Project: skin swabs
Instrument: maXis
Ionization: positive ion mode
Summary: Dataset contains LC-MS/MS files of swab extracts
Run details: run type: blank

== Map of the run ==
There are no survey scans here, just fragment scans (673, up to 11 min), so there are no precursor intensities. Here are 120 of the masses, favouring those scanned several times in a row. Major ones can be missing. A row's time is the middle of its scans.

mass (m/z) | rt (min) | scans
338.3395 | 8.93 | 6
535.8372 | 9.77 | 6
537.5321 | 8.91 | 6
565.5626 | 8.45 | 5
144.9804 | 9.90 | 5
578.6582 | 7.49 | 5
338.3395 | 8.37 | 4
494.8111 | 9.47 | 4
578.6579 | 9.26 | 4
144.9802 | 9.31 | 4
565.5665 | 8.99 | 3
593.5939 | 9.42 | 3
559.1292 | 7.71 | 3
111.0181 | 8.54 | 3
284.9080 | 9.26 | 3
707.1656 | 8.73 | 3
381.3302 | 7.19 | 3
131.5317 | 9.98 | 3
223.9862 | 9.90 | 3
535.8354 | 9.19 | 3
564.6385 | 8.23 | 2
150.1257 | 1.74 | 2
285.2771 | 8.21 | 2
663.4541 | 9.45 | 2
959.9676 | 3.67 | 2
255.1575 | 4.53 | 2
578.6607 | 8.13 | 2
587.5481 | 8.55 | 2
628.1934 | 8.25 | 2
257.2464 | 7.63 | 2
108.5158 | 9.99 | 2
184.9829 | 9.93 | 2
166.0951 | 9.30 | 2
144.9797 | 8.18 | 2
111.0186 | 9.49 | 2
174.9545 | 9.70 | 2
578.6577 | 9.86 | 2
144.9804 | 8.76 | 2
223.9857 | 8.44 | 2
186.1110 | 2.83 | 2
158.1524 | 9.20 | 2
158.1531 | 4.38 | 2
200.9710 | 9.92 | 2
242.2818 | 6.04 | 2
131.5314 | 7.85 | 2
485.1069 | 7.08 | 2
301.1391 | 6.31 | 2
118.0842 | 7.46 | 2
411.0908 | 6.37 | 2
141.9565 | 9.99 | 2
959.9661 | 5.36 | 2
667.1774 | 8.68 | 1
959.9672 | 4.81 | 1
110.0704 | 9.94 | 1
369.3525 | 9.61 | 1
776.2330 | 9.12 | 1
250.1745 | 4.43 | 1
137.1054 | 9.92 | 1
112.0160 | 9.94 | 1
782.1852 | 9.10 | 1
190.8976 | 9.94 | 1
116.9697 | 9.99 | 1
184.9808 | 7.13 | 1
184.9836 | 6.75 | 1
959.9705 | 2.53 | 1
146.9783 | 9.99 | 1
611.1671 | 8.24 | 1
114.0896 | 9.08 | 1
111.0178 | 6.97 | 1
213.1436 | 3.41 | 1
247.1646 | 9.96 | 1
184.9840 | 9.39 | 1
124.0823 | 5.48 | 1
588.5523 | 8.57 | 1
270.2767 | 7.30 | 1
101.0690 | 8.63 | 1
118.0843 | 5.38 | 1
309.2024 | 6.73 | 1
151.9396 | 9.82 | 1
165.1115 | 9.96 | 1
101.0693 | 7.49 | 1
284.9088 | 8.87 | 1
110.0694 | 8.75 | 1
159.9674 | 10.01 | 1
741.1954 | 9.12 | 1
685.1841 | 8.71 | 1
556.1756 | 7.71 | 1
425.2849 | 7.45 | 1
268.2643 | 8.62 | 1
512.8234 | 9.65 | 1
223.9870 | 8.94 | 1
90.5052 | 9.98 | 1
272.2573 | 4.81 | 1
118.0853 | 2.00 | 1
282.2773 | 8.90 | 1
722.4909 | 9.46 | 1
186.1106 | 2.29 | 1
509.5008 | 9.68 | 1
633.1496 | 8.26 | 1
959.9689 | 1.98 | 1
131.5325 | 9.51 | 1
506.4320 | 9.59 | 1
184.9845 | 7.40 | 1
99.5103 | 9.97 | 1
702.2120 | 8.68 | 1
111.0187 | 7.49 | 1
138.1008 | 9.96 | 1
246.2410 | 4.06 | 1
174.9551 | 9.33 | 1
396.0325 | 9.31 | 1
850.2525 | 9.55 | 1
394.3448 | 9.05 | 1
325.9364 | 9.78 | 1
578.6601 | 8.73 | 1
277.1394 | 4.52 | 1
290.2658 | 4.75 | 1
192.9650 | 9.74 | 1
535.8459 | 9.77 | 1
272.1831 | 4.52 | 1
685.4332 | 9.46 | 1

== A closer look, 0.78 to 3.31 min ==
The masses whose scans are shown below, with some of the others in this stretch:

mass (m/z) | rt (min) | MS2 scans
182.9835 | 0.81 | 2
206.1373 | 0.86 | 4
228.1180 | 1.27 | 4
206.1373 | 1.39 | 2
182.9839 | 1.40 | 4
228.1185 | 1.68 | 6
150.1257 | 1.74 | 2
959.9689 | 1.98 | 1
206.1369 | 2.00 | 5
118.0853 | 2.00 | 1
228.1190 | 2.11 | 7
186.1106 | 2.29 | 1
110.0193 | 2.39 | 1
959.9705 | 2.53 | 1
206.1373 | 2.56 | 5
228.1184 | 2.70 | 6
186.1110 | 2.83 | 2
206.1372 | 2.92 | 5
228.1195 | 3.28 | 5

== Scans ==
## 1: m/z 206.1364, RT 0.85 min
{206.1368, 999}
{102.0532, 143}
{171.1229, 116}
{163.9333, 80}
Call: Ion formula C9H20NO4+; adduct and structure open. A better scan would help confirm this.

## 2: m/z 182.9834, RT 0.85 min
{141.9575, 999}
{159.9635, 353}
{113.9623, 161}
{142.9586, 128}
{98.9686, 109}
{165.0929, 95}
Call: Likely inorganic or metal-containing ion. (p = 0.80)

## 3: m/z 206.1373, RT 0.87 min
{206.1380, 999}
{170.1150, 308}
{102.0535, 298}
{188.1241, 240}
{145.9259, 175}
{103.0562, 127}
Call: Ion formula C9H20NO4+; adduct and structure open. A better scan would help confirm this.

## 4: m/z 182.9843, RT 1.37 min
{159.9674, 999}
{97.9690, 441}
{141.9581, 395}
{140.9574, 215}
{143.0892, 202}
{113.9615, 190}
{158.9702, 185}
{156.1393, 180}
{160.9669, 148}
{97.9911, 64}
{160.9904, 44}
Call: Likely inorganic or metal-containing ion. (p = 0.80)

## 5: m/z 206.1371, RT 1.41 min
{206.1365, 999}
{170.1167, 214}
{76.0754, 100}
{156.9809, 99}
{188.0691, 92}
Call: [M+H]+ of C9H19NO4; a weak lead is Dexpanthenol, CC(C)(CO)C(O)C(=O)NCCCO or something close to it. (p = 0.64).
Fragment ions: 206.1365 = C9H20NO4+ (precursor) | 170.1167 = C9H16NO2+ loss of 2 H2O | 76.0754 = C3H10NO+ loss of C6H10O3
Structure candidates for C9H19NO4 [M+H]+, most likely first: Dexpanthenol, CC(C)(CO)C(O)C(=O)NCCCO, p=0.32 | not listed, p=0.68

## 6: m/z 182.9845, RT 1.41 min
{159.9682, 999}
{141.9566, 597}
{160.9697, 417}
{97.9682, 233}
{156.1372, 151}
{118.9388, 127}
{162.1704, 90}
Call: Likely inorganic or metal-containing ion. (p = 0.80)

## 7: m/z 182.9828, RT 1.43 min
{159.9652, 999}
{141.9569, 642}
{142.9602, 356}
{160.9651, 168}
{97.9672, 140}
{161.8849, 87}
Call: Likely inorganic or metal-containing ion. (p = 0.80)

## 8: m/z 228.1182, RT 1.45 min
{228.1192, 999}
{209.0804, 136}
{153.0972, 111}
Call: Ion formula C9H19NNaO4+; adduct and structure open. This ion alone may not settle the call.

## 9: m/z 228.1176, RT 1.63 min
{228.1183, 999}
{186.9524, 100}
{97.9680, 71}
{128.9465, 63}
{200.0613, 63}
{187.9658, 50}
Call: Ion formula probably C9H19NNaO4+. This ion alone may not settle the call.

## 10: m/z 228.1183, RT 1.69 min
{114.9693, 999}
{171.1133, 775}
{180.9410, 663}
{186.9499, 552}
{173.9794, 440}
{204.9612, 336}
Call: Ion formula probably C9H19NNaO4+. This ion alone may not settle the call.

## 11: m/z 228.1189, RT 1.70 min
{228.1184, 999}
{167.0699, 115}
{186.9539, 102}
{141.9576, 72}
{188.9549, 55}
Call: Ion formula probably C9H19NNaO4+. This ion alone may not settle the call.

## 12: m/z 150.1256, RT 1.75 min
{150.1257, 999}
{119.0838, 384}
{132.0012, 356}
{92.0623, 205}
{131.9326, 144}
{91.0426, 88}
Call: Ion formula probably C10H16N+. A better scan would help confirm this.

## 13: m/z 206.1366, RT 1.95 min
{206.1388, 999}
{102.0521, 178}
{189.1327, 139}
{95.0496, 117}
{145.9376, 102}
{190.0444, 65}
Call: Ion formula probably C9H20NO4+. A better scan would help confirm this.

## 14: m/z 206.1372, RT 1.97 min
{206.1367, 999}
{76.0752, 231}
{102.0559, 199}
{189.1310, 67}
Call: Tentatively Dexpanthenol, CC(C)(CO)C(O)C(=O)NCCCO (C9H19NO4, [M+H]+). A better scan would help confirm this. (p = 0.60).
Fragment ions: 206.1367 = C9H20NO4+ (precursor) | 102.0559 = C4H8NO2+ loss of C5H12O2 | 76.0752 = C3H10NO+ loss of C6H10O3
Structure candidates for C9H19NO4 [M+H]+, most likely first: Dexpanthenol, CC(C)(CO)C(O)C(=O)NCCCO, p=0.60 | not listed, p=0.40

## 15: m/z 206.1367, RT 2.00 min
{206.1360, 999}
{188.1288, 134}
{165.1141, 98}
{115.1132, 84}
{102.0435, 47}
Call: Ion formula C9H20NO4+; adduct and structure open. A better scan would help confirm this. (p = 0.94).
Fragment ions: 206.1360 = C9H20NO4+ (precursor) | 188.1288 = C9H18NO3+ loss of H2O | 115.1132 = C7H15O+ loss of C2H5NO3

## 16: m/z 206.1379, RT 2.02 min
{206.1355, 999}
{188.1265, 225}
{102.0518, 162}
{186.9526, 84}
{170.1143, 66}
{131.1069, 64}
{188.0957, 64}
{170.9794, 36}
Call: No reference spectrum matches. No formula scored well. Neutral losses: H2O to 188.1265, C2H5NO2 to 131.1069.

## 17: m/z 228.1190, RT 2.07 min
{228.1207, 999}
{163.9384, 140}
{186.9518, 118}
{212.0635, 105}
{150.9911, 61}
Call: Ion formula probably C9H19NNaO4+. This ion alone may not settle the call.

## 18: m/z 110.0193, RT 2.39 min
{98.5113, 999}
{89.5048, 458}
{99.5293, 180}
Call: Likely inorganic or metal-containing ion. A better scan would help confirm this. (p = 0.89)

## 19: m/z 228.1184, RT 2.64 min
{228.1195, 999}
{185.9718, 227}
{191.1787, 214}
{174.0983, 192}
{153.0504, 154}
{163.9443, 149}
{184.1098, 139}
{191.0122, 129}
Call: Ion formula C9H19NNaO4+; adduct and structure open. This ion alone may not settle the call.

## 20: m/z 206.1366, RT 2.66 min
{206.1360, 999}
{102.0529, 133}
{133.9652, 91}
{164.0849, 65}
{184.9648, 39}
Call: Ion formula C9H20NO4+; adduct and structure open. A better scan would help confirm this.

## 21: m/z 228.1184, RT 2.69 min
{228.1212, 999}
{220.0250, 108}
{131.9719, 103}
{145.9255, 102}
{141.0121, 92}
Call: Ion formula probably C9H19NNaO4+. This ion alone may not settle the call.

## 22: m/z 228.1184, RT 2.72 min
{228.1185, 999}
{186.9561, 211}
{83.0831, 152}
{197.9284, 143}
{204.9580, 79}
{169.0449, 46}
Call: Ion formula probably C9H19NNaO4+. This ion alone may not settle the call.

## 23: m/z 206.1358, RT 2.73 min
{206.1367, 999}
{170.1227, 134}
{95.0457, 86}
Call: Ion formula probably C9H20NO4+. A better scan would help confirm this.

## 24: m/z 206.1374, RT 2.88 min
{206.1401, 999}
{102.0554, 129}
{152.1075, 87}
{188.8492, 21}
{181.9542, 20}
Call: Ion formula probably C9H20NO4+. (p = 0.58).
Fragment ions: 206.1401 = C9H20NO4+ (precursor) | 152.1075 = C9H14NO+ loss of 3 H2O | 102.0554 = C4H8NO2+ loss of C5H12O2

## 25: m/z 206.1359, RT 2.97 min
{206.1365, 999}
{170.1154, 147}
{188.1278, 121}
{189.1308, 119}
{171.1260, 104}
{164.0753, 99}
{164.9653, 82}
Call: Ion formula probably C9H20NO4+. (p = 0.81).
Fragment ions: 206.1365 = C9H20NO4+ (precursor) | 188.1278 = C9H18NO3+ loss of H2O | 170.1154 = C9H16NO2+ loss of 2 H2O
Structure candidates for C9H19NO4 [M+H]+, most likely first: Dexpanthenol, CC(C)(CO)C(O)C(=O)NCCCO, p=0.06 | 2-propylazepane-3,4,5,6-tetrol, CCCC1NCC(O)C(O)C(O)C1O, p=0.06 | CCCC(O)C1NC(CO)C(O)C1O, p=0.06 | 2-(hydroxymethyl)-6-propylpiperidine-3,4,5-triol, CCCC1NC(CO)C(O)C(O)C1O, p=0.04 | not listed, p=0.78

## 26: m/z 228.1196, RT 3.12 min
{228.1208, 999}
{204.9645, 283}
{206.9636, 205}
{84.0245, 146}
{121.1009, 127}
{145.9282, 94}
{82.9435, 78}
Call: Ion formula C9H19NNaO4+; adduct and structure open. This ion alone may not settle the call.

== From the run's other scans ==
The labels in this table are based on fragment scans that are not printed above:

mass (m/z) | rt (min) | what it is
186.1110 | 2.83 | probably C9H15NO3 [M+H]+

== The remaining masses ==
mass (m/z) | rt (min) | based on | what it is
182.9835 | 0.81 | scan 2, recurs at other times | probably an inorganic or metal-containing ion (perhaps background, or a peak's tail)
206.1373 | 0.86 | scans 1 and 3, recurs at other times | probably C9H20NO4+ (perhaps background, or a peak's tail)
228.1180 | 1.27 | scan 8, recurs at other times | probably C9H19NNaO4+ (perhaps background, or a peak's tail)
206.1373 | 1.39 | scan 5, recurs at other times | tentatively Dexpanthenol or an isomer, C9H19NO4 [M+H]+ (perhaps background, or a peak's tail)
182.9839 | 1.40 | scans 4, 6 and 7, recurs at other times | probably an inorganic or metal-containing ion (perhaps background, or a peak's tail)
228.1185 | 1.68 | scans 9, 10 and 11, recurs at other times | tentatively C9H19NNaO4+ (perhaps background, or a peak's tail)
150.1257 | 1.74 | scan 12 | tentatively C10H16N+
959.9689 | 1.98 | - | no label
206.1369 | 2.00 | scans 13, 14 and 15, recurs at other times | tentatively Dexpanthenol, C9H19NO4 [M+H]+ (perhaps background, or a peak's tail)
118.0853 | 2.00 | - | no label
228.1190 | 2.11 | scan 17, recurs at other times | tentatively C9H19NNaO4+ (perhaps background, or a peak's tail)
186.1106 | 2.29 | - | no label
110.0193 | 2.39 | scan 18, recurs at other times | probably an inorganic or metal-containing ion (perhaps background, or a peak's tail)
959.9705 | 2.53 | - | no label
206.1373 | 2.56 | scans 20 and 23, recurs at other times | probably C9H20NO4+ (perhaps background, or a peak's tail)
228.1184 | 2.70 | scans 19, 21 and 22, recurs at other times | probably C9H19NNaO4+ (perhaps background, or a peak's tail)
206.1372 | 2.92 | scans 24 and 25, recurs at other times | tentatively C9H20NO4+ (perhaps background, or a peak's tail)
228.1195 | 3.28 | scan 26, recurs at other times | probably C9H19NNaO4+ (perhaps background, or a peak's tail)